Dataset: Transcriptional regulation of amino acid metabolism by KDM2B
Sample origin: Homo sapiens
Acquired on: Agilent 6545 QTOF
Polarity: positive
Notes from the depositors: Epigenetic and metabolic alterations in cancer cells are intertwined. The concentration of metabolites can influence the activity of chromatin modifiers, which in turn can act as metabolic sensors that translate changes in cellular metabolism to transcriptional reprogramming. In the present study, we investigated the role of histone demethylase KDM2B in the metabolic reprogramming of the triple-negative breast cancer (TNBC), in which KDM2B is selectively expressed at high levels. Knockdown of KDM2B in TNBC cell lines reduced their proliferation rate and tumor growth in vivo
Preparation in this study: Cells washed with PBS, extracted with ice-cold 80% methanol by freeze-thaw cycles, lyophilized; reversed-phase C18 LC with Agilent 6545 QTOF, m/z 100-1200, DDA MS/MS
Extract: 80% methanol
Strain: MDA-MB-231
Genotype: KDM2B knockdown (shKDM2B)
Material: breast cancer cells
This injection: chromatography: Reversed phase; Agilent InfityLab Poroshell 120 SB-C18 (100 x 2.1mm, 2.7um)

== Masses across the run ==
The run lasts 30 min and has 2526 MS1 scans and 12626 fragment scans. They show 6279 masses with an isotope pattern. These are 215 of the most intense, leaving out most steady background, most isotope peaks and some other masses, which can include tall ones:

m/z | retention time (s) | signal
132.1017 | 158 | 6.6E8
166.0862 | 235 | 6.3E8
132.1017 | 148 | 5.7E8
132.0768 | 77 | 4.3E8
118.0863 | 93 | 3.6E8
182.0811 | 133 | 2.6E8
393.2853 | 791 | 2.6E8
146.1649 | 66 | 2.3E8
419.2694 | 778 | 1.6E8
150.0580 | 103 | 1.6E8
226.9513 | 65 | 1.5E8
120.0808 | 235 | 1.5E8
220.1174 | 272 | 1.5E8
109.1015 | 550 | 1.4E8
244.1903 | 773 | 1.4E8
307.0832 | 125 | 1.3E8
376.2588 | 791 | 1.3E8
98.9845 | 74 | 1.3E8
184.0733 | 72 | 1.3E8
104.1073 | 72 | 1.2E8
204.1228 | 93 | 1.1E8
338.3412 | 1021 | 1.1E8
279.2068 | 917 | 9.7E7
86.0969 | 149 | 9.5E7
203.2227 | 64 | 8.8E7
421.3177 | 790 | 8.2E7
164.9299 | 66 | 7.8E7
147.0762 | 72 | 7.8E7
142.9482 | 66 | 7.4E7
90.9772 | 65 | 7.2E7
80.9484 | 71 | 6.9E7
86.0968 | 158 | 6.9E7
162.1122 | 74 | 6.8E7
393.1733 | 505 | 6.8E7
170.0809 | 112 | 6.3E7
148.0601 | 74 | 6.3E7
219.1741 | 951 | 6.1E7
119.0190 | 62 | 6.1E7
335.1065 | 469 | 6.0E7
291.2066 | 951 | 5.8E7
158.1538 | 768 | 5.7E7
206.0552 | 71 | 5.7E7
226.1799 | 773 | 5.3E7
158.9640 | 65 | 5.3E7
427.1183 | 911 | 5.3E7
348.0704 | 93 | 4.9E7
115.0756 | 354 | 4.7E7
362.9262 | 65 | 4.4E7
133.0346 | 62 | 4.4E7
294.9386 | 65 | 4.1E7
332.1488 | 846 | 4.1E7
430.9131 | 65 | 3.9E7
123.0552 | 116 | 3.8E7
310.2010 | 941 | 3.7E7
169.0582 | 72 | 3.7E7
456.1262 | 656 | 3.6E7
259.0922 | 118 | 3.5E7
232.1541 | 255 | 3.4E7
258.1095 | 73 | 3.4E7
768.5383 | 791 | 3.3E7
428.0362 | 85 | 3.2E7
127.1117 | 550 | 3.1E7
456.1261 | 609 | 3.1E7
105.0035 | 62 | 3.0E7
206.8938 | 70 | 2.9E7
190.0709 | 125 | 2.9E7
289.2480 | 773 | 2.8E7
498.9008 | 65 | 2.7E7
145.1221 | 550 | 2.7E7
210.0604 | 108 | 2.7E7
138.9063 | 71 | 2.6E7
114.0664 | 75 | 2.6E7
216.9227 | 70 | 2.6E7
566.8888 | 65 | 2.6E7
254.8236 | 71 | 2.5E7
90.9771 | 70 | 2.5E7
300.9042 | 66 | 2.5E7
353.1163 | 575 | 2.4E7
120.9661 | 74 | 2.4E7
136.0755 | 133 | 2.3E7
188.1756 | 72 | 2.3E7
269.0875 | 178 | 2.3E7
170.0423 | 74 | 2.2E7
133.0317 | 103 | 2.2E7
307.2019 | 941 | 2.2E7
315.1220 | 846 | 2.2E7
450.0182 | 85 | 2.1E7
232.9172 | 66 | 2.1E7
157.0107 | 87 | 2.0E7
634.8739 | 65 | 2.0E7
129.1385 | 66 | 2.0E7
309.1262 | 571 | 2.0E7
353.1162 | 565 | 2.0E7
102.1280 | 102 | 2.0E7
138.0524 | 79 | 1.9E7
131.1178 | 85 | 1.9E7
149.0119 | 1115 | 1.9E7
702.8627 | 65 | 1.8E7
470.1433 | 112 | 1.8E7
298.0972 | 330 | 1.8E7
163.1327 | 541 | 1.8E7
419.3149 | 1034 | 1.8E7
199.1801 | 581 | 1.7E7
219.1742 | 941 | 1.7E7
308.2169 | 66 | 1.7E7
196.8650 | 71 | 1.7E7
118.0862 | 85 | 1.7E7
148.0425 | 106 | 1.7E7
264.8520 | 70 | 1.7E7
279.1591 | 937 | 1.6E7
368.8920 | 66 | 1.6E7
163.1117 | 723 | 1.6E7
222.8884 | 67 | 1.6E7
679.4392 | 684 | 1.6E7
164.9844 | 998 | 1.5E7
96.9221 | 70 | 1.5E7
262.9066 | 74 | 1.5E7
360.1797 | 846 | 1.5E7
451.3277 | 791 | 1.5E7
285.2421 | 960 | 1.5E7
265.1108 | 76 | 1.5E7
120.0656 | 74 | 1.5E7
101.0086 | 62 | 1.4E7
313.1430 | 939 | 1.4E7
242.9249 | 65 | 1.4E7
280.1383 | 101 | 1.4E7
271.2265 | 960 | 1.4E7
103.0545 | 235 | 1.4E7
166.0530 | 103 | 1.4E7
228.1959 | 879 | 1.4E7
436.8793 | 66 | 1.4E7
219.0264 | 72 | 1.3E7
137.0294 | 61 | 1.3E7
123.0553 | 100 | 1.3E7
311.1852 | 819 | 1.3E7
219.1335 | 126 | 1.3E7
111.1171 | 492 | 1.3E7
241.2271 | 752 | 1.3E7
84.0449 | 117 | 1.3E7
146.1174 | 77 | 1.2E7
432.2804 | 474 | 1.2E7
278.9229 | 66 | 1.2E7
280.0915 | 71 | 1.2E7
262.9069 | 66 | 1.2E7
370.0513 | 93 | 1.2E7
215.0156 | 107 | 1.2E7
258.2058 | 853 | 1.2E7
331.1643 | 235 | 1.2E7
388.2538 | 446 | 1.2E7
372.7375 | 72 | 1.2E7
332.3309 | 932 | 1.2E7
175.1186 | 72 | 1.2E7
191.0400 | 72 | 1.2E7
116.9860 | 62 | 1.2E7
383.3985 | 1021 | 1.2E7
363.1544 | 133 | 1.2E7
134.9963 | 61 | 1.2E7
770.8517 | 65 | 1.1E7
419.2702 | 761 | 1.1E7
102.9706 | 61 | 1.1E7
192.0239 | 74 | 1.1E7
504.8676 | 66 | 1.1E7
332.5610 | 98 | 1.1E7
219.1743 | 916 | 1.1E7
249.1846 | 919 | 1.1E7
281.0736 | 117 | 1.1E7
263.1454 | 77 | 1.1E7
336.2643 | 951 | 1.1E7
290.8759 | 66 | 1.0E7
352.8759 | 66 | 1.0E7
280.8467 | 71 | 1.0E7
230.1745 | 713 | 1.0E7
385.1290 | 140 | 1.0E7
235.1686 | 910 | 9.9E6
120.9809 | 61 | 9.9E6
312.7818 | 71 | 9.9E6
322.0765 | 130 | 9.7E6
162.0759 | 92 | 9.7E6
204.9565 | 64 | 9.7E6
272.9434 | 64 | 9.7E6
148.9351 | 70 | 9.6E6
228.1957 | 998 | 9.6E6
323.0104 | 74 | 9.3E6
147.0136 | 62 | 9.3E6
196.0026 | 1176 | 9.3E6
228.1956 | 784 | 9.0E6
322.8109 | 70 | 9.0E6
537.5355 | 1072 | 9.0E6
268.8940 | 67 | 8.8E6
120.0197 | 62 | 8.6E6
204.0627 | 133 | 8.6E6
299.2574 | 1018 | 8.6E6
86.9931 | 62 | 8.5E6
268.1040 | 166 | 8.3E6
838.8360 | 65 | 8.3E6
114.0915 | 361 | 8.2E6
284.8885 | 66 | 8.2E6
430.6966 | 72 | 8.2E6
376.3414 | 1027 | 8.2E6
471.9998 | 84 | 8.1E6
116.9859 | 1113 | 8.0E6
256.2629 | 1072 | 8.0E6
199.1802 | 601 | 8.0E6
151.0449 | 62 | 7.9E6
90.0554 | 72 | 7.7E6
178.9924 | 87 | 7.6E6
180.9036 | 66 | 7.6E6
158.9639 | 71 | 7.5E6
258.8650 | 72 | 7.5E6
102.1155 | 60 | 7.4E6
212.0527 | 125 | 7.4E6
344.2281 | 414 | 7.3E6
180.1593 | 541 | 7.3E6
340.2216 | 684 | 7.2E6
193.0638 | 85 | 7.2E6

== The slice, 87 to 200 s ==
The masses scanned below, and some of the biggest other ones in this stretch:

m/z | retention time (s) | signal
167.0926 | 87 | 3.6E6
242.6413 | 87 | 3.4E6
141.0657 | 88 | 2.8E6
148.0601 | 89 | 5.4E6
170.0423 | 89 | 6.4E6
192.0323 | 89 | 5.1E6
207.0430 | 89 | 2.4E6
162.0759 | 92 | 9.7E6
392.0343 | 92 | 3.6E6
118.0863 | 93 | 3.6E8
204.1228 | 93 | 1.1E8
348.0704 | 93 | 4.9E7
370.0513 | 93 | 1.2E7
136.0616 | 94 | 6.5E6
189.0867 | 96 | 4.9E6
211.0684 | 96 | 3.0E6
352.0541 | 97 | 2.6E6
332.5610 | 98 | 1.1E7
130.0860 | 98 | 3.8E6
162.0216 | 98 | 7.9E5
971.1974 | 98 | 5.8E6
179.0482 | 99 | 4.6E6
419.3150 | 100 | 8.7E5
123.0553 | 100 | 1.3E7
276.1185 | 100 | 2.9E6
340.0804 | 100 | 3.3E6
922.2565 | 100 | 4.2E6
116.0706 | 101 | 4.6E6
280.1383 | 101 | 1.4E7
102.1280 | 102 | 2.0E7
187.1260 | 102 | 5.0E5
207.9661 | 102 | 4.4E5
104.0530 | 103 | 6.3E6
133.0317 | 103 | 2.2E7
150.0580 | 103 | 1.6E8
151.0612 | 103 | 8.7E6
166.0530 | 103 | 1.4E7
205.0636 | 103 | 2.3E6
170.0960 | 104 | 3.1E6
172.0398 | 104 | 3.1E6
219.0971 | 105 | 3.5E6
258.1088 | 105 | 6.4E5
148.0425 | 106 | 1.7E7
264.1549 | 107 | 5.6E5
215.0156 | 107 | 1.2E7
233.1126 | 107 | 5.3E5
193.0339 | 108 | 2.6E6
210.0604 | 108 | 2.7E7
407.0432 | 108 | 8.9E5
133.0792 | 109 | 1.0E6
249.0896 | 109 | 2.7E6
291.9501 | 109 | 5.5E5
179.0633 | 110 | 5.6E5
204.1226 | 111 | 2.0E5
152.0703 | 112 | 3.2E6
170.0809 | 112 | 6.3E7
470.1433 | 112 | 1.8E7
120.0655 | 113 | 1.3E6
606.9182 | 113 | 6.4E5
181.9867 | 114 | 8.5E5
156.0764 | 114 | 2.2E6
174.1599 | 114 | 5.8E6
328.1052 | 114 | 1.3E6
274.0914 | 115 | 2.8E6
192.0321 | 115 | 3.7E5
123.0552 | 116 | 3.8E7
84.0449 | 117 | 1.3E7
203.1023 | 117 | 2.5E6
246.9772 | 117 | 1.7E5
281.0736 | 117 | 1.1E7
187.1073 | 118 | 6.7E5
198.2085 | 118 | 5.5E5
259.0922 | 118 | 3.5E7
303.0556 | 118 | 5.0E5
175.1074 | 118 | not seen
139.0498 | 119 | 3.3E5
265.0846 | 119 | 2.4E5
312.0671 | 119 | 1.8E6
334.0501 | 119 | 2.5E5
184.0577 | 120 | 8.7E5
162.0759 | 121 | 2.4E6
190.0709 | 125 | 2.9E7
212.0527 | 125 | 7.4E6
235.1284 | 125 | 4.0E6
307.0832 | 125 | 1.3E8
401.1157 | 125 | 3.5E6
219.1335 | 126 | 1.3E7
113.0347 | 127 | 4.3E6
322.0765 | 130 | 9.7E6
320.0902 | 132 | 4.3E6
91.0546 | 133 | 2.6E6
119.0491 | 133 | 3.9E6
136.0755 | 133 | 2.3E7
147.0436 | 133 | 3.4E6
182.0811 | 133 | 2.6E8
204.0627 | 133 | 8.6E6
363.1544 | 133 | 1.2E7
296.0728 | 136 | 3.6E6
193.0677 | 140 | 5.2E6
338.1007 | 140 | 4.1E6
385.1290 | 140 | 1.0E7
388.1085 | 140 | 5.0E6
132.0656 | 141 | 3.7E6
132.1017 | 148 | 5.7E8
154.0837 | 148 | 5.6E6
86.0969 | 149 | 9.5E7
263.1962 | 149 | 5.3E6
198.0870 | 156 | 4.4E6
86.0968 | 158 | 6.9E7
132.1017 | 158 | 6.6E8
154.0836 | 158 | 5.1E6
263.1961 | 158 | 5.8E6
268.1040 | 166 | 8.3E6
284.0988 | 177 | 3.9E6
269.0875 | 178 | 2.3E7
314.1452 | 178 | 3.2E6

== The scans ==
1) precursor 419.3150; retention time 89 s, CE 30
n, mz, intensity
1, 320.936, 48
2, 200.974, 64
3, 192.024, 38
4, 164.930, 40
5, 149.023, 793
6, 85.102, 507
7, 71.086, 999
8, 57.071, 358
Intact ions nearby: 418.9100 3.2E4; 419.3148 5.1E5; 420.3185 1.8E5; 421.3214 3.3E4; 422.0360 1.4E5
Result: By mass alone: 85.102 C6H13+, 71.086 C5H11+.

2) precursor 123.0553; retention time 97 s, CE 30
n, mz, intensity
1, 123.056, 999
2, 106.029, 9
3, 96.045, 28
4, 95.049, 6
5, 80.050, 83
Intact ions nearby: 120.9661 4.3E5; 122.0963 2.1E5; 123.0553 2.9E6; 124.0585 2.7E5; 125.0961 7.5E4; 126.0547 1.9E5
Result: [M+H]+ of C6H6N2O: Nicotinamide, NC(=O)c1cccnc1. Confidence 0.91. Likely class: Pyridines and derivatives.
Possible structures for C6H6N2O [M+H]+ (probability):
Nicotinamide, NC(=O)c1cccnc1 (0.91)
none of these (0.09)
Peak assignments:
123.056 precursor
106.029 C6H4NO+ loss of NH3
96.045 C5H6NO+ loss of HCN
80.050 C5H6N+ loss of HNCO

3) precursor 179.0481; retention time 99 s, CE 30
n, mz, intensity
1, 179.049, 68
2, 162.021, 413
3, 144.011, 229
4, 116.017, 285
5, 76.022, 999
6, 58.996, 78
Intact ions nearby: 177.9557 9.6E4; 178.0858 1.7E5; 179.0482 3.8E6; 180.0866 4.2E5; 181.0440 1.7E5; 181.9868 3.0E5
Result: C5H10N2O3S, seen as [M+H]+. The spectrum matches Cys-gly, NC(CS)C(O)=NCC(=O)O (MSI level 2). Compound class: Carboxylic acids and derivatives.
Peak assignments:
179.049 precursor
144.011 C5H6NO2S+ loss of H2O + NH3
116.017 C4H6NOS+ loss of CH5NO2
76.022 C2H6NS+ loss of C3H5NO3
58.996 C2H3S+ loss of C3H8N2O3

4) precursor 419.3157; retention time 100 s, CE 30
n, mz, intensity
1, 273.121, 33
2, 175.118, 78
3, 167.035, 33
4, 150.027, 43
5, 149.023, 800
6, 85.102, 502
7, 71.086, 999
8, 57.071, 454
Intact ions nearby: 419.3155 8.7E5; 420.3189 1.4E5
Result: By mass alone: 85.102 C6H13+, 71.086 C5H11+.

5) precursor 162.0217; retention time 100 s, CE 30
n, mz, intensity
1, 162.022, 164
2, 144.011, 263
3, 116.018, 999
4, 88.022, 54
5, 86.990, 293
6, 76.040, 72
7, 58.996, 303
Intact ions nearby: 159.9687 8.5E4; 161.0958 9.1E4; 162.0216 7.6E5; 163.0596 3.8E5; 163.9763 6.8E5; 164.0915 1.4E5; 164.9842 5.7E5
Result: Comes out with scan 3, and the two masses fit one molecule, C5H10N2O3S, as [M+H]+ there and [M+H-NH3]+ here. The ion is then C5H8NO3S+.
Possible structures for C5H7NO3S [M+H]+ (probability):
2-(thiirane-2-carbonylamino)acetic acid, O=C(O)CNC(=O)C1CS1 (0.14)
2-(2-sulfanylidenepropanoylamino)acetic acid, CC(=S)C(=O)NCC(=O)O (in silico) (0.05)
none of these (0.81)
Peak assignments:
162.022 precursor
144.011 C5H6NO2S+ loss of H2O
116.018 C4H6NOS+ loss of CH2O2
88.022 C3H6NS+ loss of C2H2O3
86.990 C3H3OS+ loss of C2H5NO2
76.040 C2H6NO2+ loss of C3H2OS
58.996 C2H3S+ loss of C3H5NO3

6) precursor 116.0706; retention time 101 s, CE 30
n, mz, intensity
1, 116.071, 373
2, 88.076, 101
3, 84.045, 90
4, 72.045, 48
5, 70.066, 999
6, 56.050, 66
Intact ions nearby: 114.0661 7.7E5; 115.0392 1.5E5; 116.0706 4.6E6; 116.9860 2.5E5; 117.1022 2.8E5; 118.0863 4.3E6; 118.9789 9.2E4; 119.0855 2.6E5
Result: Ion C5H10NO2+, likely [M+H]+ of C5H9NO2; structure open. Confidence 0.77.
Peak assignments:
116.071 precursor
88.076 C4H10NO+ loss of CO
84.045 C4H6NO+ loss of CH4O
72.045 C3H6NO+ loss of C2H4O
70.066 C4H8N+ loss of CH2O2
56.050 C3H6N+ loss of C2H4O2

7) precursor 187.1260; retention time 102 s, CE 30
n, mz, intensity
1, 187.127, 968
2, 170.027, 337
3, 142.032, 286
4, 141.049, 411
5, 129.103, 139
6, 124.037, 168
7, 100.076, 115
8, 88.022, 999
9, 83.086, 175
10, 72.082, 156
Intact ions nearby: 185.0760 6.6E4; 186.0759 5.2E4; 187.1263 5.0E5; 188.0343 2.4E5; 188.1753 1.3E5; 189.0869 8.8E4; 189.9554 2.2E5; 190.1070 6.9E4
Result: Tentative composition C9H19N2S+. A better scan would help confirm this.

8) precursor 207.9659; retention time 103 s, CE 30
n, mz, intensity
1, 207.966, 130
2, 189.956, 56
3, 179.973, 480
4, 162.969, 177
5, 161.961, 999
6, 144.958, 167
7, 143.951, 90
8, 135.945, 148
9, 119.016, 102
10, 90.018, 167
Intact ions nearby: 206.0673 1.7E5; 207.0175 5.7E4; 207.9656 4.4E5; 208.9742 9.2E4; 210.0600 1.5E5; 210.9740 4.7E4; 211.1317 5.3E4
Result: Reads as inorganic or metal-containing ion. Confidence 0.80.

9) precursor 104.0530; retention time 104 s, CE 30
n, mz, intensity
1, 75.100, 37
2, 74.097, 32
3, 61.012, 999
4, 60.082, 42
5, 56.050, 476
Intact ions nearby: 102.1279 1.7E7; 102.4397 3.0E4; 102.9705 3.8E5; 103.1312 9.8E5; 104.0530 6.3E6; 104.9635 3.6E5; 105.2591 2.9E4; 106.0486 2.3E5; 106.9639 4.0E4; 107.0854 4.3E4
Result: Ion C4H10NS+, likely [M+H]+ of C4H9NS; structure open. A better scan would help confirm this. Confidence 0.88.
Possible structures for C4H9NS [M+H]+ (probability):
CSCCC=N (in silico) (0.15)
1-(methylsulfanylmethyl)aziridine, CSCN1CC1 (0.09)
N-(methylsulfanylmethyl)ethenamine, C=CNCSC (0.05)
none of these (0.71)
Peak assignments:
61.012 C2H5S+ loss of C2H5N
60.082 C3H10N+ loss of CS
56.050 C3H6N+ loss of CH4S

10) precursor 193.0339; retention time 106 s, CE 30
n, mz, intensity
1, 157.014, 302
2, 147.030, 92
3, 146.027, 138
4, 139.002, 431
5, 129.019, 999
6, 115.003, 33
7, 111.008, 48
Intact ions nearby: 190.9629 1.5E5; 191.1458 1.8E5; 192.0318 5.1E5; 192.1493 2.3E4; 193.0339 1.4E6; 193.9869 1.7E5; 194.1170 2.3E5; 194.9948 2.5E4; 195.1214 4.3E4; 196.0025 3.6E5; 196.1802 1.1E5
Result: Level 2: Citric acid | C6H8O7 | [M+H]+ | O=C(O)CC(O)(CC(=O)O)C(=O)O. Class: Organic acids and derivatives / Carboxylic acids and derivatives.
Peak assignments:
157.014 C6H5O5+ loss of 2 H2O
147.030 C5H7O5+ loss of CH2O2
129.019 C5H5O4+ loss of CH2O2 + H2O
115.003 C4H3O4+ loss of C2H6O3
111.008 C5H3O3+

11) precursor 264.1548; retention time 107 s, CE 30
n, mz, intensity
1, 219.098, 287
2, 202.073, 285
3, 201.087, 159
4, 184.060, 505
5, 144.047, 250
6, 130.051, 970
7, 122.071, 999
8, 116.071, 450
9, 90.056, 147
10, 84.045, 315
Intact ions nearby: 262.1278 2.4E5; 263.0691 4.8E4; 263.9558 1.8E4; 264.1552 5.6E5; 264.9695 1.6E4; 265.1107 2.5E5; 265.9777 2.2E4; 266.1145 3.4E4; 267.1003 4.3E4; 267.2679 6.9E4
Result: Ion C10H22N3O5+, likely [M+NH4]+ of C10H18N2O5; structure open. Confidence 0.76. Likely class: Carboxylic acids and derivatives.
Peak assignments:
219.098 C8H15N2O5+ loss of C2H7N
201.087 C8H13N2O4+
130.051 C5H8NO3+ loss of C5H14N2O2
122.071 C6H8N3+
116.071 C5H10NO2+ loss of C5H12N2O3
90.056 C3H8NO2+ loss of C7H14N2O3
84.045 C4H6NO+ loss of C6H16N2O4

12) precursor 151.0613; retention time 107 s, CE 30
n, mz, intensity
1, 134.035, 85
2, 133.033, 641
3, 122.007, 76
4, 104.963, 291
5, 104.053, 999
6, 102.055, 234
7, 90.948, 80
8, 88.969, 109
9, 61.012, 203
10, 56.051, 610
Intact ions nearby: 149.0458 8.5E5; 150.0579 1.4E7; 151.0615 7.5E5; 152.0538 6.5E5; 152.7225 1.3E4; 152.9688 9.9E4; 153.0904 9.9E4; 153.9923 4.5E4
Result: [M+H]+ of C5H11NO2S, probably Methionine, CSCCC(N)C(=O)O. Confidence 0.86. Likely class: Carboxylic acids and derivatives. What was isolated is the M+1 isotope of that ion.

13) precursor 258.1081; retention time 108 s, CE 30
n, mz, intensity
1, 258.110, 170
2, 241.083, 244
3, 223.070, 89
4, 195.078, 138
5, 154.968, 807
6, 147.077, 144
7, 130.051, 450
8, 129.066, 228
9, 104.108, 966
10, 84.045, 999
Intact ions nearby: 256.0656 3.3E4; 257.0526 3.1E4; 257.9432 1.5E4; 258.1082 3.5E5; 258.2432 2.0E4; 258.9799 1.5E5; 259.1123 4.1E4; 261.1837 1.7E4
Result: The ion is C10H16N3O5+. This ion alone may not settle the call. Confidence 0.98.
Peak assignments:
258.110 precursor
241.083 C10H13N2O5+ loss of NH3
195.078 C9H11N2O3+ loss of CH5NO2
147.077 C5H11N2O3+ loss of C5H5NO2
130.051 C5H8NO3+ loss of C5H8N2O2
129.066 C5H9N2O2+ loss of C5H7NO3
84.045 C4H6NO+ loss of C6H10N2O4

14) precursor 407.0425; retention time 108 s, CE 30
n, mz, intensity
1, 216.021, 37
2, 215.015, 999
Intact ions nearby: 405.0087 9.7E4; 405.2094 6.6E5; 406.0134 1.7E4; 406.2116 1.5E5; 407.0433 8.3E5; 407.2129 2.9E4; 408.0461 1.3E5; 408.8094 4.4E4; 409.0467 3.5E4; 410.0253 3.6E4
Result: Comes out with scan 10, and together they fit one molecule, C6H8O7, as [M+H]+ there and [2M+Na]+ here. That would make the ion C12H16NaO14+.

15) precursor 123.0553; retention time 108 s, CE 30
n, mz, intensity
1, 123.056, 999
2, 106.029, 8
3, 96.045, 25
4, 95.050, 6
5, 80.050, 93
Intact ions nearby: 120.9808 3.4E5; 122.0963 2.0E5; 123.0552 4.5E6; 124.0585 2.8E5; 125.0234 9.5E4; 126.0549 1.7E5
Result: [M+H]+ of C6H6N2O: Nicotinamide, NC(=O)c1cccnc1. Confidence 0.91. Likely class: Pyridines and derivatives.
Possible structures for C6H6N2O [M+H]+ (probability):
Nicotinamide, NC(=O)c1cccnc1 (0.91)
none of these (0.09)
Peak assignments:
123.056 precursor
106.029 C6H4NO+ loss of NH3
96.045 C5H6NO+ loss of HCN
80.050 C5H6N+ loss of HNCO

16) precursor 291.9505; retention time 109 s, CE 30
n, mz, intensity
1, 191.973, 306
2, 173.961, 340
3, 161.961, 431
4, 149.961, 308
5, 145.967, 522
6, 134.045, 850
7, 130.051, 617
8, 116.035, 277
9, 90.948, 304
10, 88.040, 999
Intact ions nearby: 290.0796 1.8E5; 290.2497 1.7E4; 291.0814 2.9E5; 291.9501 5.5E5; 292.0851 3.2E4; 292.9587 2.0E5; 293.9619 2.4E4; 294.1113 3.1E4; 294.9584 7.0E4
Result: Reads as inorganic or metal-containing ion. Confidence 0.80.

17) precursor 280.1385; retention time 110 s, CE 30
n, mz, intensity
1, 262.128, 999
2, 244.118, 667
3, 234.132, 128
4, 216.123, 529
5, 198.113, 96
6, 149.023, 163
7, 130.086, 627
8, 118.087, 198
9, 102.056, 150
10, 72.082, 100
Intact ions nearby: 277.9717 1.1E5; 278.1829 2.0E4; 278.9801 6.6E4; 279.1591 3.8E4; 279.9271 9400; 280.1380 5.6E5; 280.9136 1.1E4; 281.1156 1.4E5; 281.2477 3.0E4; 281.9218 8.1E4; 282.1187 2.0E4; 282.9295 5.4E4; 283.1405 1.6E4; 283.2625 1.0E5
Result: Ion C11H22NO7+, likely [M+H]+ of C11H21NO7; structure open. Confidence 0.97. Likely class: Carboxylic acids and derivatives.
Possible structures for C11H21NO7 [M+H]+ (probability):
N-(1-Deoxy-1-fructosyl)valine, CC(C)C(NCC1(O)OC(CO)C(O)C1O)C(=O)O (0.15)
CC(C)C(NCC(=O)C(O)C(O)C(O)CO)C(=O)O (0.08)
N-(1-deoxy-fructopyranos-1-yl)-valine betaine, CC(C)C(NCC1(O)OCC(O)C(O)C1O)C(=O)O (0.07)
none of these (0.70)
Peak assignments:
244.118 C11H18NO5+ loss of 2 H2O
216.123 C10H18NO4+ loss of CH2O2 + H2O
198.113 C10H16NO3+
130.086 C6H12NO2+ loss of C5H10O5
118.087 C5H12NO2+ loss of C6H10O5
102.056 C4H8NO2+ loss of C7H14O5
72.082 C4H10N+

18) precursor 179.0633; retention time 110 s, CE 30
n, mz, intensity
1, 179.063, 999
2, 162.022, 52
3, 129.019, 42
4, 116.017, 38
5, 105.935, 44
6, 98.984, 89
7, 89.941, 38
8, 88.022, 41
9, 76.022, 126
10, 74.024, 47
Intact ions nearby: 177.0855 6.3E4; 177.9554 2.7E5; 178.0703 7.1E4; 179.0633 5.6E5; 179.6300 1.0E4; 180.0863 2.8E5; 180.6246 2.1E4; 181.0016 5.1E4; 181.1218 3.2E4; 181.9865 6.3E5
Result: Reads as inorganic or metal-containing ion. A better scan would help confirm this. Confidence 0.78.

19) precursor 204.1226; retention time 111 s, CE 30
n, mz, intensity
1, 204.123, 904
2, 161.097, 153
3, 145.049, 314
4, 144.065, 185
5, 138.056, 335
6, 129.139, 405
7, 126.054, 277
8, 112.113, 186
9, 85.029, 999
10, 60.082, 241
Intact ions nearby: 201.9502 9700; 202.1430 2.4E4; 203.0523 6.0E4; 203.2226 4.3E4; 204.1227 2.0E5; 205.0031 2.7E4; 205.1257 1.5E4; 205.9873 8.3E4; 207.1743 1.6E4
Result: The ion is C9H18NO4+. Confidence 1.00.
Peak assignments:
204.123 precursor
145.049 C6H9O4+ loss of C3H9N
144.065 C6H10NO3+ loss of C3H8O
138.056 C7H8NO2+
126.054 C6H8NO2+
112.113 C7H14N+ loss of C2H4O4
85.029 C4H5O2+ loss of C5H13NO2
60.082 C3H10N+ loss of C6H8O4

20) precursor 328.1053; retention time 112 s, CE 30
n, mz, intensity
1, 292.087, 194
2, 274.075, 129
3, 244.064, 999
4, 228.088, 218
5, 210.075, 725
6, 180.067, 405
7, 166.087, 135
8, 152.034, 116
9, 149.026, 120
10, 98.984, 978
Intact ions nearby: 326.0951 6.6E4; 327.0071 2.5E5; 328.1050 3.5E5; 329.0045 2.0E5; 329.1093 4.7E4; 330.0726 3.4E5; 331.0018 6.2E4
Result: Ion C11H22NO8S+, likely [M+H]+ of C11H21NO8S; structure open. Confidence 0.91. Likely class: Carboxylic acids and derivatives.
Possible structures for C11H21NO8S [M+H]+ (probability):
CS(=O)CCC(NCC(=O)C(O)C(O)C(O)CO)C(=O)O (in silico) (0.13)
none of these (0.87)
Peak assignments:
292.087 C11H18NO6S+ loss of 2 H2O
274.075 C11H16NO5S+ loss of 3 H2O
244.064 C10H14NO4S+
228.088 C10H14NO5+
180.067 C9H10NO3+
166.087 C9H12NO2+

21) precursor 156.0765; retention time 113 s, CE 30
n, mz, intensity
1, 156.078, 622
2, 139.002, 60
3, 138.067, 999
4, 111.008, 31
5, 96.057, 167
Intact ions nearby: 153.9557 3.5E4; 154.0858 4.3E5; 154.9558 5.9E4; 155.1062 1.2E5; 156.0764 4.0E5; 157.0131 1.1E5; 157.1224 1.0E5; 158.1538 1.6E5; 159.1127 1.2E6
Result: Ion C6H10N3O2+, likely [M+H]+ of C6H9N3O2; structure open. Confidence 0.98.
Possible structures for C6H9N3O2 [M+H]+ (probability):
3-(2-amino-1H-imidazol-5-yl)propanoic acid, Nc1ncc(CCC(=O)O)[nH]1 (0.23)
none of these (0.77)
Peak assignments:
156.078 precursor
138.067 C6H8N3O+ loss of H2O
96.057 C4H6N3+ loss of C2H4O2

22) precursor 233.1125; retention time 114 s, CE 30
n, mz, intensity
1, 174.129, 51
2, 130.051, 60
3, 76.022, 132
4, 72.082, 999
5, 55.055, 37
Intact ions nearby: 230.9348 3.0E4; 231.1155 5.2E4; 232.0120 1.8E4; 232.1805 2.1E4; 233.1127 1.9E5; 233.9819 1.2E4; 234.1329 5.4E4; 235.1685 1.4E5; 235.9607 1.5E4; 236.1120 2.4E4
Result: Ion C9H17N2O5+, likely [M+H]+ of C9H16N2O5; structure open. Confidence 0.99. Likely class: Carboxylic acids and derivatives.
Possible structures for C9H16N2O5 [M+H]+ (probability):
H-val-asp-oh, CC(C)C(N)C(=O)NC(CC(=O)O)C(=O)O (0.48)
none of these (0.52)
Peak assignments:
130.051 C5H8NO3+ loss of C4H9NO2
72.082 C4H10N+ loss of C5H7NO5

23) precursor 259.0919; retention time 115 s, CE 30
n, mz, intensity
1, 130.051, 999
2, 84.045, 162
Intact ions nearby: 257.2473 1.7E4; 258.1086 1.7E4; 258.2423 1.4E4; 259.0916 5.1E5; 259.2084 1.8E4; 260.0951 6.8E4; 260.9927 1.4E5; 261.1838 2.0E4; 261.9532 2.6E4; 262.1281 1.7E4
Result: The ion is C10H15N2O6+. Confidence 1.00. Likely class: Carboxylic acids and derivatives.
Peak assignments:
130.051 C5H8NO3+ loss of C5H7NO3
84.045 C4H6NO+ loss of C6H9NO5

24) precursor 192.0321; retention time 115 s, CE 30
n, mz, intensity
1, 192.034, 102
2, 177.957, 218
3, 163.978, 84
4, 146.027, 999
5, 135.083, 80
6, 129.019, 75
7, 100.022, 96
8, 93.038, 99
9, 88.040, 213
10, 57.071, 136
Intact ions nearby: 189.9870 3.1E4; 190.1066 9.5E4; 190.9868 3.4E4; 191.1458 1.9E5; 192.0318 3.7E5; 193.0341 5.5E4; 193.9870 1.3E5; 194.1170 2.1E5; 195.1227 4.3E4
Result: Ion C6H10NO4S+, likely [M+H]+ of C6H9NO4S; structure open. Confidence 0.96. Likely class: Carboxylic acids and derivatives.
Possible structures for C6H9NO4S [M+H]+ (probability):
2-methyl-1,3-thiazolidine-2,4-dicarboxylic acid, CC1(C(=O)O)NC(C(=O)O)CS1 (0.29)
thiomorpholine-3,5-dicarboxylic acid, O=C(O)C1CSCC(C(=O)O)N1 (0.06)
2-(carboxymethyl)-1,3-thiazolidine-4-carboxylic acid, O=C(O)CC1NC(C(=O)O)CS1 (0.06)
none of these (0.59)
Peak assignments:
192.034 precursor
146.027 C5H8NO2S+ loss of CH2O2
129.019 C5H5O4+ loss of CH5NS
100.022 C4H6NS+ loss of C2H4O4
93.038 C3H9OS+ loss of C3HNO3
88.040 C3H6NO2+ loss of C3H4O2S
57.071 C4H9+ loss of C2HNO4S

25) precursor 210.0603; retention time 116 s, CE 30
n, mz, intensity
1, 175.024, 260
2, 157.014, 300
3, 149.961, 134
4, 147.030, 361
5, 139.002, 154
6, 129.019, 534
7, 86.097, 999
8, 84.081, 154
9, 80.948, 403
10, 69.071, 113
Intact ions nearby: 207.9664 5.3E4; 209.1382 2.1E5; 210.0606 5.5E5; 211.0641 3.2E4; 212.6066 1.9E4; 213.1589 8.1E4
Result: Appears at about the same time as scan 10, and the two masses fit one molecule, C6H8O7, as [M+H]+ there and [M+NH4]+ here. The ion is then C6H12NO7+.
Peak assignments:
175.024 C6H7O6+ loss of H2O + NH3
157.014 C6H5O5+ loss of 2 H2O + NH3
147.030 C5H7O5+ loss of CH5NO2
129.019 C5H5O4+
69.071 C5H9+ loss of CH3NO7

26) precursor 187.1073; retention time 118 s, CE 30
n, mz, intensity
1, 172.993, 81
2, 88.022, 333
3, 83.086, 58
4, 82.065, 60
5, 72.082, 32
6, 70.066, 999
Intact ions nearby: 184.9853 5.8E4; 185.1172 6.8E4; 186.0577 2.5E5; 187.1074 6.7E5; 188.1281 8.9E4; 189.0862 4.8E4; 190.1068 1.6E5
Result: The ion is C8H15N2O3+. This ion alone may not settle the call. Confidence 0.92.
Peak assignments:
83.086 C6H11+ loss of C2H4N2O3
82.065 C5H8N+ loss of C3H7NO3
70.066 C4H8N+ loss of C4H7NO3

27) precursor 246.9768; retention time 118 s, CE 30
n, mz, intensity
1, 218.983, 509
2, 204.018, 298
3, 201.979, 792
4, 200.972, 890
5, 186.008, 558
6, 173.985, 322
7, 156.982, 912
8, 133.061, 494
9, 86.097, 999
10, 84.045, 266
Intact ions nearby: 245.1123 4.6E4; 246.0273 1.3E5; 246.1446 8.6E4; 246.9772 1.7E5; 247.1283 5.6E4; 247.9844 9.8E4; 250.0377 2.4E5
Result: Losses from the precursor: CO to 218.983, CH2O2 to 200.972.

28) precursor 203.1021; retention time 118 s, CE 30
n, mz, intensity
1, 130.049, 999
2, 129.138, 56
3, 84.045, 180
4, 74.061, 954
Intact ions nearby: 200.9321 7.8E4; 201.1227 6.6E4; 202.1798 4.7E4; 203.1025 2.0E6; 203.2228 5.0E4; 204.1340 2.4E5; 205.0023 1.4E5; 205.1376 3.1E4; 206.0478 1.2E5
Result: Tentative composition C8H15N2O4+. This ion alone may not settle the call. Confidence 0.89.
Peak assignments:
130.049 C5H8NO3+ loss of C3H7NO
84.045 C4H6NO+ loss of C4H9NO3
74.061 C3H8NO+ loss of C5H7NO3

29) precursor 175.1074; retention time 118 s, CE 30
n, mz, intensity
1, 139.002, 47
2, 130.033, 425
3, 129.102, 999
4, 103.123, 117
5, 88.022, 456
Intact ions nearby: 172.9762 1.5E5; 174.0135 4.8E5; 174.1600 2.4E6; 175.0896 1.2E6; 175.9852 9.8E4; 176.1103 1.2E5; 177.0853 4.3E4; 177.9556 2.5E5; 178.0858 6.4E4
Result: The ion is C7H15N2O3+. Confidence 0.99. Likely class: Carboxylic acids and derivatives.
Possible structures for C7H14N2O3 [M+H]+ (probability):
Gly-Val, CC(C)C(NC(=O)CN)C(=O)O (0.07)
2-[(4-amino-4-oxobutan-2-yl)amino]propanoic acid, CC(CC(N)=O)NC(C)C(=O)O (0.04)
none of these (0.89)
Peak assignments:
129.102 C6H13N2O+ loss of CH2O2
103.123 C5H15N2+ loss of C2O3

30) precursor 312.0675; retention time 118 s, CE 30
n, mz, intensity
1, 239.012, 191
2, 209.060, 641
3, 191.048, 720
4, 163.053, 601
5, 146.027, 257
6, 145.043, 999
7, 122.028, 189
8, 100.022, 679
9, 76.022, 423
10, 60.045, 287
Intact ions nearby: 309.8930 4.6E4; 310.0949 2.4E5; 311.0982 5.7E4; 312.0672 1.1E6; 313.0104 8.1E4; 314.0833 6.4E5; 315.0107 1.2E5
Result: Likely Cys-Ser-Cys, NC(CS)C(=O)NC(CO)C(=O)NC(CS)C(=O)O or a close isomer (C9H17N3O5S2, [M+H]+). Confidence 0.72.
Peak assignments:
209.060 C6H13N2O4S+ loss of C3H5NOS
163.053 C5H11N2O2S+ loss of C4H7NO3S
146.027 C5H8NO2S+ loss of C4H10N2O3S
145.043 C5H9N2OS+ loss of C4H9NO4S
122.028 C3H8NO2S+ loss of C6H10N2O3S
100.022 C4H6NS+
76.022 C2H6NS+
60.045 C2H6NO+

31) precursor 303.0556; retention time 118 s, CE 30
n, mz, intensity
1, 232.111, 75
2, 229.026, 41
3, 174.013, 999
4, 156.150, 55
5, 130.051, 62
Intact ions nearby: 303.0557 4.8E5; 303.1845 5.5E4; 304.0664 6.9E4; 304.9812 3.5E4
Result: Elutes with scan 23, and together they fit one molecule, C10H14N2O6, as [M+H]+ there and [M+2Na-H]+ here. Without that clue: Losses from the precursor: C5H7NO3 to 174.013.

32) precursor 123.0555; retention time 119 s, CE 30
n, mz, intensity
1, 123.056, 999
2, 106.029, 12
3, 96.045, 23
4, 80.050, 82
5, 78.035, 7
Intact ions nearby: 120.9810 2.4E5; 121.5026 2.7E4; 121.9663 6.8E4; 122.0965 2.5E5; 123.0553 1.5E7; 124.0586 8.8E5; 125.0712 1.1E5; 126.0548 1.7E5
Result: [M+H]+ of C6H6N2O, probably Nicotinamide, NC(=O)c1cccnc1. Confidence 0.90. Likely class: Pyridines and derivatives.
Possible structures for C6H6N2O [M+H]+ (probability):
Nicotinamide, NC(=O)c1cccnc1 (0.90)
none of these (0.10)
Peak assignments:
123.056 precursor
106.029 C6H4NO+ loss of NH3
96.045 C5H6NO+ loss of HCN
80.050 C5H6N+ loss of HNCO
78.035 C5H4N+ loss of CH3NO

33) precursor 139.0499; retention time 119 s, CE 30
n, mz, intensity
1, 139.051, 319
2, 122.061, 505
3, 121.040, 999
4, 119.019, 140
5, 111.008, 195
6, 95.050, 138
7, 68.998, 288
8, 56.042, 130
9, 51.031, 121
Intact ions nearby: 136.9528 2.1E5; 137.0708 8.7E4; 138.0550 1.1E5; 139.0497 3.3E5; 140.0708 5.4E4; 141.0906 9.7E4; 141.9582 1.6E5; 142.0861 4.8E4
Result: Ion C6H7N2O2+, likely [M+H]+ of C6H6N2O2; structure open. Confidence 0.94.
Possible structures for C6H6N2O2 [M+H]+ (probability):
2-aminonicotinic acid, Nc1ncccc1C(=O)O (0.34)
Urocanic acid, O=C(O)C=Cc1cnc[nH]1 (0.11)
2-methanimidoyl-1H-pyrrole-3-carboxylic acid, N=Cc1[nH]ccc1C(=O)O (0.04)
1H-diazepine-5-carboxylic acid, O=C(O)C1=CC=NNC=C1 (0.03)
none of these (0.48)
Peak assignments:
139.051 precursor
121.040 C6H5N2O+ loss of H2O
68.998 C3HO2+ loss of C3H6N2

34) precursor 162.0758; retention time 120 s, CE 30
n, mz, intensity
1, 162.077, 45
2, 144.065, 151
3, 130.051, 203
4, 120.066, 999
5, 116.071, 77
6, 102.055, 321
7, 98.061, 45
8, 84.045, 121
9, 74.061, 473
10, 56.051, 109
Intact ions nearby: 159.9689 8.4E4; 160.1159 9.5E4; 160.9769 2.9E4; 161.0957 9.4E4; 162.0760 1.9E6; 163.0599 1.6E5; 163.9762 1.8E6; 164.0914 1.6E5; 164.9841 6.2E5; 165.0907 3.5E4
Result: Ion C6H12NO4+, likely [M+H]+ of C6H11NO4; structure open. Confidence 0.98. Likely class: Carboxylic acids and derivatives.
Possible structures for C6H11NO4 [M+H]+ (probability):
N-acetyl-threonine, CC(=O)NC(C(=O)O)C(C)O (0.35)
none of these (0.65)
Peak assignments:
162.077 precursor
144.065 C6H10NO3+ loss of H2O
130.051 C5H8NO3+ loss of CH4O
120.066 C4H10NO3+ loss of C2H2O
116.071 C5H10NO2+ loss of CH2O2
102.055 C4H8NO2+ loss of C2H4O2
98.061 C5H8NO+ loss of CH2O2 + H2O
84.045 C4H6NO+ loss of C2H6O3
74.061 C3H8NO+ loss of C3H4O3
56.051 C3H6N+ loss of C3H6O4

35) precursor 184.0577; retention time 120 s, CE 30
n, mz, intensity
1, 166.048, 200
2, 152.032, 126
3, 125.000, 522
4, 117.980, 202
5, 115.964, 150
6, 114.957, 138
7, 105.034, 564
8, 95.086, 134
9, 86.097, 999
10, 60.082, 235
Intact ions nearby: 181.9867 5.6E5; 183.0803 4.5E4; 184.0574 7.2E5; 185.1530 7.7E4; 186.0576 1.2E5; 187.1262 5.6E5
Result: Elutes with scan 34, and the two masses fit one molecule, C6H11NO4, as [M+H]+ there and [M+Na]+ here. The ion is then C6H11NNaO4+.

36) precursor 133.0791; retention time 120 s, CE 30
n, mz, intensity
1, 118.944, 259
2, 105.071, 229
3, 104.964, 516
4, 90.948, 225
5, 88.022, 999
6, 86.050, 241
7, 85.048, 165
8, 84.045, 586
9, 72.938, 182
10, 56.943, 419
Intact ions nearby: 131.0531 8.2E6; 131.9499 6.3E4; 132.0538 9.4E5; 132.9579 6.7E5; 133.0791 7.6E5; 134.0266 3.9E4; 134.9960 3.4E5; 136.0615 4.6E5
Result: Losses from the precursor: C2H7N to 88.022.

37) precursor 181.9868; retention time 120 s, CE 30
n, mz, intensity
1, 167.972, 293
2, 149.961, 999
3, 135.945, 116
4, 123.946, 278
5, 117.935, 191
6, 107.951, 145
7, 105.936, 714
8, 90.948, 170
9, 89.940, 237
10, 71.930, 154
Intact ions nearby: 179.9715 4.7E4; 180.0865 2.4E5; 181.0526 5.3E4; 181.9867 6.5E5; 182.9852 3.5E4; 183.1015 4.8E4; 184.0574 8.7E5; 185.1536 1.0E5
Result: Reads as inorganic or metal-containing ion. Confidence 0.80.

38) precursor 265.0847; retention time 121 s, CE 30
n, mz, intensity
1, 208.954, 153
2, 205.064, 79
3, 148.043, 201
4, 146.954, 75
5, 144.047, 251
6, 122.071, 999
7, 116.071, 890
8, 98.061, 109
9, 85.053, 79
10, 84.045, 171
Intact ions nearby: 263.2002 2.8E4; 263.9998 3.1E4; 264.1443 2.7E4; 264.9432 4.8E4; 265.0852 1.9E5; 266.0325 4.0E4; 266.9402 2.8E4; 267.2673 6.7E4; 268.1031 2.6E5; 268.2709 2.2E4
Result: Ion C9H17N2O5S+, likely [M+H]+ of C9H16N2O5S; structure open. Confidence 0.94. Likely class: Carboxylic acids and derivatives.
Possible structures for C9H16N2O5S [M+H]+ (probability):
CC(NC(=O)C(C)SCC(N)C(=O)O)C(=O)O (in silico) (0.12)
none of these (0.88)
Peak assignments:
205.064 C7H13N2O3S+ loss of C2H4O2
148.043 C5H10NO2S+ loss of C4H7NO3
144.047 C6H10NOS+ loss of C3H7NO4
116.071 C5H10NO2+ loss of C4H7NO3S
98.061 C5H8NO+ loss of C4H9NO4S
84.045 C4H6NO+ loss of C5H11NO4S

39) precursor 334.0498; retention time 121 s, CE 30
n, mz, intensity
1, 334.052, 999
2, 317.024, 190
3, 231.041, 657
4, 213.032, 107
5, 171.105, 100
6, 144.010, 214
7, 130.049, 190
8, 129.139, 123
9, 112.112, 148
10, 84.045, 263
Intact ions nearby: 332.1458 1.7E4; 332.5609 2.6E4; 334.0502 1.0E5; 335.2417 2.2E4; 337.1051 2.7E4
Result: Appears at about the same time as scan 30, and together they fit one molecule, C9H17N3O5S2, as [M+H]+ there and [M+Na]+ here. So this ion is probably C9H17N3NaO5S2+.
Possible structures for C9H17N3O5S2 [M+Na]+ (probability):
Cys-Ser-Cys, NC(CS)C(=O)NC(CO)C(=O)NC(CS)C(=O)O (0.37)
Ser-Cys-Cys, NC(CO)C(=O)NC(CS)C(=O)NC(CS)C(=O)O (0.07)
none of these (0.56)
Peak assignments:
334.052 precursor
317.024 C9H14N2NaO5S2+ loss of NH3
231.041 C6H12N2NaO4S+ loss of C3H5NOS
213.032 C6H10N2NaO3S+ loss of C3H7NO2S
144.010 C3H7NNaO2S+ loss of C6H10N2O3S
130.049 C5H8NO3+
129.139 C7H17N2+
112.112 C7H14N+
84.045 C4H6NO+

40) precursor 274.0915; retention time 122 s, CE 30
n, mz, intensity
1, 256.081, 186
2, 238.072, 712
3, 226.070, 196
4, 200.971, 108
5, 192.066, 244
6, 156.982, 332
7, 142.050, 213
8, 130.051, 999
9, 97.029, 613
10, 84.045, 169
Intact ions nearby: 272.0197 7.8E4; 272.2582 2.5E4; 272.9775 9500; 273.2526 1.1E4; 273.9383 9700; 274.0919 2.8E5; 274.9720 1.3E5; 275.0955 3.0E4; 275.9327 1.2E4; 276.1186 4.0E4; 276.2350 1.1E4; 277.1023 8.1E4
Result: The ion is C11H16NO7+. Confidence 0.99. Likely class: Carboxylic acids and derivatives.
Possible structures for C11H17NO8 [M+H-H2O]+ (probability):
N-Fructosyl pyroglutamate, O=C(O)C1CCC(=O)N1CC1(O)OC(CO)C(O)C1O (0.12)
O=C(O)C1CCC(=O)N1CC1(O)OCC(O)C(O)C1O (0.07)
O=C(CN1C(=O)CCC1C(=O)O)C(O)C(O)C(O)CO (0.04)
none of these (0.77)
Peak assignments:
238.072 C11H12NO5+ loss of 2 H2O
192.066 C10H10NO3+
142.050 C6H8NO3+ loss of C5H8O4
130.051 C5H8NO3+ loss of C6H8O4
97.029 C5H5O2+ loss of C6H11NO5
84.045 C4H6NO+ loss of C7H10O6

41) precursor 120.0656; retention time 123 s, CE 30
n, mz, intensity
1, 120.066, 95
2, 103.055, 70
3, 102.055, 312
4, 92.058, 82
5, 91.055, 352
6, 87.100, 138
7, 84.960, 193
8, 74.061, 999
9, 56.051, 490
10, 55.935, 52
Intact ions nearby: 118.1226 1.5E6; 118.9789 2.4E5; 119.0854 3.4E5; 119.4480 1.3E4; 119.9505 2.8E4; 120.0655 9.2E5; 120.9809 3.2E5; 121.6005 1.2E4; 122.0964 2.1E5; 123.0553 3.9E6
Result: Ion C4H10NO3+, likely [M+H]+ of C4H9NO3; structure open. Confidence 0.98. Likely class: Carboxylic acids and derivatives.
Possible structures for C4H9NO3 [M+H]+ (probability):
threonine, CC(O)C(N)C(=O)O (0.39)
Homoserine, NC(CCO)C(=O)O (0.04)
none of these (0.57)
Peak assignments:
120.066 precursor
102.055 C4H8NO2+ loss of H2O
74.061 C3H8NO+ loss of CH2O2
56.051 C3H6N+ loss of CH2O2 + H2O

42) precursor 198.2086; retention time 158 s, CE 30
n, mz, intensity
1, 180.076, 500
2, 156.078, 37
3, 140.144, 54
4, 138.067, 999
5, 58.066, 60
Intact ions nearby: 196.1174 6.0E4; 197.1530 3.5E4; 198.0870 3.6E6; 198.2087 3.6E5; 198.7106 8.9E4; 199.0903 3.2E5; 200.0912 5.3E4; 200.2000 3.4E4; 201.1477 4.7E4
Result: By mass alone: 140.144 C9H18N+. The spectrum may be mixed.

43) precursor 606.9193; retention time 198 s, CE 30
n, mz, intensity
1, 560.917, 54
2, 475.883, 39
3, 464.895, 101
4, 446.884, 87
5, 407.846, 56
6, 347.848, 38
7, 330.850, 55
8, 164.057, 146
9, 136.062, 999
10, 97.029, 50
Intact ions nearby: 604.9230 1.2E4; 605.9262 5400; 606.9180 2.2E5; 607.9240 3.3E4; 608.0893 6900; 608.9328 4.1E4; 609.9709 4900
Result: By mass alone: 136.062 C5H6N5+, 97.029 C5H5O2+.

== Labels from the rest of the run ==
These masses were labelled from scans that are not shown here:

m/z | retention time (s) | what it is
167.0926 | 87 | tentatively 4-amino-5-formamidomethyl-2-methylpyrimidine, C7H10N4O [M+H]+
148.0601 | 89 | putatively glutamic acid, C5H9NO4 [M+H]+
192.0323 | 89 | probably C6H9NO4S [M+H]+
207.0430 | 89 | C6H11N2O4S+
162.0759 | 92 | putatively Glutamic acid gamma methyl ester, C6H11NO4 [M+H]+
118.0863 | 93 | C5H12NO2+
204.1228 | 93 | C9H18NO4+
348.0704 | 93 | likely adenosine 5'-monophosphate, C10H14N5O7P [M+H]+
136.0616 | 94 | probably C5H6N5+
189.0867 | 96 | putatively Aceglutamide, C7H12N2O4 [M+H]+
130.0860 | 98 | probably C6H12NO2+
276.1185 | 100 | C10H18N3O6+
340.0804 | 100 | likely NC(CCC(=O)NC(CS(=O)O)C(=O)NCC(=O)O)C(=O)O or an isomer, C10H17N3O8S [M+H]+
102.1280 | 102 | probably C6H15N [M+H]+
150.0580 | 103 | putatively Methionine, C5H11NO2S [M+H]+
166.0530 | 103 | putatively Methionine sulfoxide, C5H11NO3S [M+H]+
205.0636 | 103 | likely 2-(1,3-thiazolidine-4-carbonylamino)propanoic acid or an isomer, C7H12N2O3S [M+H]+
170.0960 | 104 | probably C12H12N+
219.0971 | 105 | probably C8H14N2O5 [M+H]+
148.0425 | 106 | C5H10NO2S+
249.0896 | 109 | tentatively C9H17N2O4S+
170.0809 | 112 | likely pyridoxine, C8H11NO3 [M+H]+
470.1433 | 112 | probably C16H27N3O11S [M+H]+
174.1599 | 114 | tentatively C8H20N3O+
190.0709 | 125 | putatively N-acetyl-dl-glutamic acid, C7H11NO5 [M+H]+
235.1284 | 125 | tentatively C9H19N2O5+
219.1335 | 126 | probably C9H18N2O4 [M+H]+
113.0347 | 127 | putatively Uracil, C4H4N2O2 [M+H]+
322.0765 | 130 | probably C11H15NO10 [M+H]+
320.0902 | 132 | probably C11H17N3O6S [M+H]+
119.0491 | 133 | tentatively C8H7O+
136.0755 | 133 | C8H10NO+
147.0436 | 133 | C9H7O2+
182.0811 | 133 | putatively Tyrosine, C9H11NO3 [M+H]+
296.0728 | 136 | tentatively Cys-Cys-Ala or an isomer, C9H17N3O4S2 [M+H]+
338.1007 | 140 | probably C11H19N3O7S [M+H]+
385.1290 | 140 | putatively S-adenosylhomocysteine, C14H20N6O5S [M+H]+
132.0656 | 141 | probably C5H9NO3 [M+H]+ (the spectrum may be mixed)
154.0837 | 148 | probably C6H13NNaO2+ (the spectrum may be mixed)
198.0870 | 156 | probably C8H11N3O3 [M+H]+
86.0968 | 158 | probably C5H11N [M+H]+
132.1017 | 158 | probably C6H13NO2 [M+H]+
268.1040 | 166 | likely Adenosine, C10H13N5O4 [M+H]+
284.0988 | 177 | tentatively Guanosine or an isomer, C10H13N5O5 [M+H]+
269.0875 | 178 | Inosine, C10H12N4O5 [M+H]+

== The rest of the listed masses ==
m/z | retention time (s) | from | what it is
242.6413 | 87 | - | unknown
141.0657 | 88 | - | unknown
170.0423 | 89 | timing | probably [M+Na]+ of the molecule that gives 148.0601 (putatively glutamic acid)
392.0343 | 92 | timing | probably [M+2Na-H]+ of the molecule that gives 348.0704 (likely adenosine 5'-monophosphate)
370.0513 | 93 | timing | probably [M+Na]+ of the molecule that gives 348.0704 (likely adenosine 5'-monophosphate)
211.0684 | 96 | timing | probably [M+Na]+ of the molecule that gives 189.0867 (putatively Aceglutamide)
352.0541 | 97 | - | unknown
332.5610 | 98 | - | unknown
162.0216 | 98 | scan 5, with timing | probably [M+H-NH3]+ of the molecule that gives 179.0482 (putatively Cys-gly)
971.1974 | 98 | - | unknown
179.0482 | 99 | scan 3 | putatively Cys-gly, C5H10N2O3S [M+H]+
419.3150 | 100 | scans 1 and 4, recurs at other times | unknown (perhaps background, or a peak's tail)
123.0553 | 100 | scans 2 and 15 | Nicotinamide, C6H6N2O [M+H]+
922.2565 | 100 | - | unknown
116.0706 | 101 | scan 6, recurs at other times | probably C5H9NO2 [M+H]+ (perhaps background, or a peak's tail)
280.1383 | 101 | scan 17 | probably C11H21NO7 [M+H]+
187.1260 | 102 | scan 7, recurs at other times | tentatively C9H19N2S+ (perhaps background, or a peak's tail)
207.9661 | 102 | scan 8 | probably an inorganic or metal-containing ion
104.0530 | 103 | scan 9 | probably C4H9NS [M+H]+
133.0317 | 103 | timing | probably [M+H-NH3]+ of the molecule that gives 150.0580 (putatively Methionine)
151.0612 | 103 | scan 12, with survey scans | probably an isotope peak of 150.0580
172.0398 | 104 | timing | probably [M+Na]+ of the molecule that gives 150.0580 (putatively Methionine)
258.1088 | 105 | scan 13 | probably C10H16N3O5+
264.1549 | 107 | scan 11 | probably C10H18N2O5 [M+NH4]+
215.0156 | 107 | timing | probably [M+Na]+ of the molecule that gives 193.0339 (putatively Citric acid)
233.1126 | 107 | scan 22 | probably C9H16N2O5 [M+H]+
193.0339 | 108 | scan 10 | putatively Citric acid, C6H8O7 [M+H]+
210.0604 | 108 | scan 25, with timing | probably [M+NH4]+ of the molecule that gives 193.0339 (putatively Citric acid)
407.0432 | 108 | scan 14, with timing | probably [2M+Na]+ of the molecule that gives 193.0339 (putatively Citric acid)
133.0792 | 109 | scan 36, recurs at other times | unknown (perhaps background, or a peak's tail)
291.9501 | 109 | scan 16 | probably an inorganic or metal-containing ion
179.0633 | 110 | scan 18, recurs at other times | probably an inorganic or metal-containing ion (perhaps background, or a peak's tail)
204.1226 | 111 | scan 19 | C9H18NO4+
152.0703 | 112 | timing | probably [M+H-H2O]+ of the molecule that gives 170.0809 (likely pyridoxine)
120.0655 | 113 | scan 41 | probably C4H9NO3 [M+H]+
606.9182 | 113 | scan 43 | unknown
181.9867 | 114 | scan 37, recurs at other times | probably an inorganic or metal-containing ion (perhaps background, or a peak's tail)
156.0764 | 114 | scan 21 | probably C6H9N3O2 [M+H]+
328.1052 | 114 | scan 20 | probably C11H21NO8S [M+H]+
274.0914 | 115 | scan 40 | C11H16NO7+
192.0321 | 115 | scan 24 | probably C6H9NO4S [M+H]+
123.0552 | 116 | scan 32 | likely Nicotinamide, C6H6N2O [M+H]+
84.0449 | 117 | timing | probably an in-source fragment of the molecule that gives 259.0922 (C10H14N2O6)
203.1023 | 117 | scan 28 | tentatively C8H15N2O4+
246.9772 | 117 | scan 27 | unknown
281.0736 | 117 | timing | probably [M+Na]+ of the molecule that gives 259.0922 (C10H14N2O6)
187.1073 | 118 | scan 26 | probably C8H15N2O3+
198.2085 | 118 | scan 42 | unknown
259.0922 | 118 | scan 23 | C10H15N2O6+, which with 281.0736, 303.0556 and 84.0449 fits [M+H]+ of C10H14N2O6
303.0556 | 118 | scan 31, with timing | probably [M+2Na-H]+ of the molecule that gives 259.0922 (C10H14N2O6)
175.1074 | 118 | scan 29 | C7H15N2O3+ (not in the survey scan, so doubtful)
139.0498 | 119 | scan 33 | probably C6H6N2O2 [M+H]+
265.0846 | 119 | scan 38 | probably C9H16N2O5S [M+H]+
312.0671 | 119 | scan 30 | likely Cys-Ser-Cys or an isomer, C9H17N3O5S2 [M+H]+
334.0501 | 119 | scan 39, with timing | probably [M+Na]+ of the molecule that gives 312.0671 (likely Cys-Ser-Cys or an isomer)
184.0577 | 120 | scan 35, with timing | probably [M+Na]+ of the molecule that gives 162.0759 (C6H11NO4)
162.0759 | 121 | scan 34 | probably C6H11NO4 [M+H]+
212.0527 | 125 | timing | probably [M+Na]+ of the molecule that gives 190.0709 (putatively N-acetyl-dl-glutamic acid)
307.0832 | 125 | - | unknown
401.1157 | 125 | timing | probably [2M+Na]+ of the molecule that gives 190.0709 (putatively N-acetyl-dl-glutamic acid)
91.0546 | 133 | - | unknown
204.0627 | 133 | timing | probably [M+Na]+ of the molecule that gives 182.0811 (putatively Tyrosine)
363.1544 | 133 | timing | probably [2M+H]+ of the molecule that gives 182.0811 (putatively Tyrosine)
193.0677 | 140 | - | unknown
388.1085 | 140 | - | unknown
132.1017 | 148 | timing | probably [M+H]+ of the molecule that gives 154.0837 (C6H13NO2)
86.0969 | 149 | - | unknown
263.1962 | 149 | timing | probably [2M+H]+ of the molecule that gives 154.0837 (C6H13NO2)
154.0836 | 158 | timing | probably [M+Na]+ of the molecule that gives 132.1017 (C6H13NO2)
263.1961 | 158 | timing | probably [2M+H]+ of the molecule that gives 132.1017 (C6H13NO2)
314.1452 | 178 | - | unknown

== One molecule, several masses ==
- At 89 s, 2 masses probably come from one molecule, putatively glutamic acid (C5H9NO4): 148.0601 [M+H]+ and 170.0423 [M+Na]+.
- At 93 s, 3 masses probably come from one molecule, likely adenosine 5'-monophosphate (C10H14N5O7P): 348.0704 [M+H]+, 370.0513 [M+Na]+ and 392.0343 [M+2Na-H]+.
- At 96 s, 2 masses probably come from one molecule, putatively Aceglutamide (C7H12N2O4): 189.0867 [M+H]+ and 211.0684 [M+Na]+.
- At 99 s, 2 masses probably come from one molecule, putatively Cys-gly (C5H10N2O3S): 179.0482 [M+H]+ and 162.0216 [M+H-NH3]+.
- At 103 s, 3 masses probably come from one molecule, putatively Methionine (C5H11NO2S): 150.0580 [M+H]+, 172.0398 [M+Na]+ and 133.0317 [M+H-NH3]+.
- At 108 s, 4 masses probably come from one molecule, putatively Citric acid (C6H8O7): 193.0339 [M+H]+, 215.0156 [M+Na]+, 210.0604 [M+NH4]+ and 407.0432 [2M+Na]+.
- At 112 s, 2 masses probably come from one molecule, likely pyridoxine (C8H11NO3): 170.0809 [M+H]+ and 152.0703 [M+H-H2O]+.
- At 118 s, 4 masses probably come from one molecule, C10H14N2O6: 259.0922 [M+H]+, 281.0736 [M+Na]+, 303.0556 [M+2Na-H]+ and 84.0449 fragment.
- At 119 s, 2 masses probably come from one molecule, likely Cys-Ser-Cys or an isomer (C9H17N3O5S2): 312.0671 [M+H]+ and 334.0501 [M+Na]+.
- At 121 s, 2 masses probably come from one molecule, C6H11NO4: 162.0759 [M+H]+ and 184.0577 [M+Na]+.
- At 125 s, 3 masses probably come from one molecule, putatively N-acetyl-dl-glutamic acid (C7H11NO5): 190.0709 [M+H]+, 212.0527 [M+Na]+ and 401.1157 [2M+Na]+.
- At 133 s, 3 masses probably come from one molecule, putatively Tyrosine (C9H11NO3): 182.0811 [M+H]+, 204.0627 [M+Na]+ and 363.1544 [2M+H]+.
- At 148 s, 3 masses probably come from one molecule, C6H13NO2: 154.0837 [M+Na]+, 132.1017 [M+H]+ and 263.1962 [2M+H]+.
- At 158 s, 3 masses probably come from one molecule, C6H13NO2: 132.1017 [M+H]+, 154.0836 [M+Na]+ and 263.1961 [2M+H]+.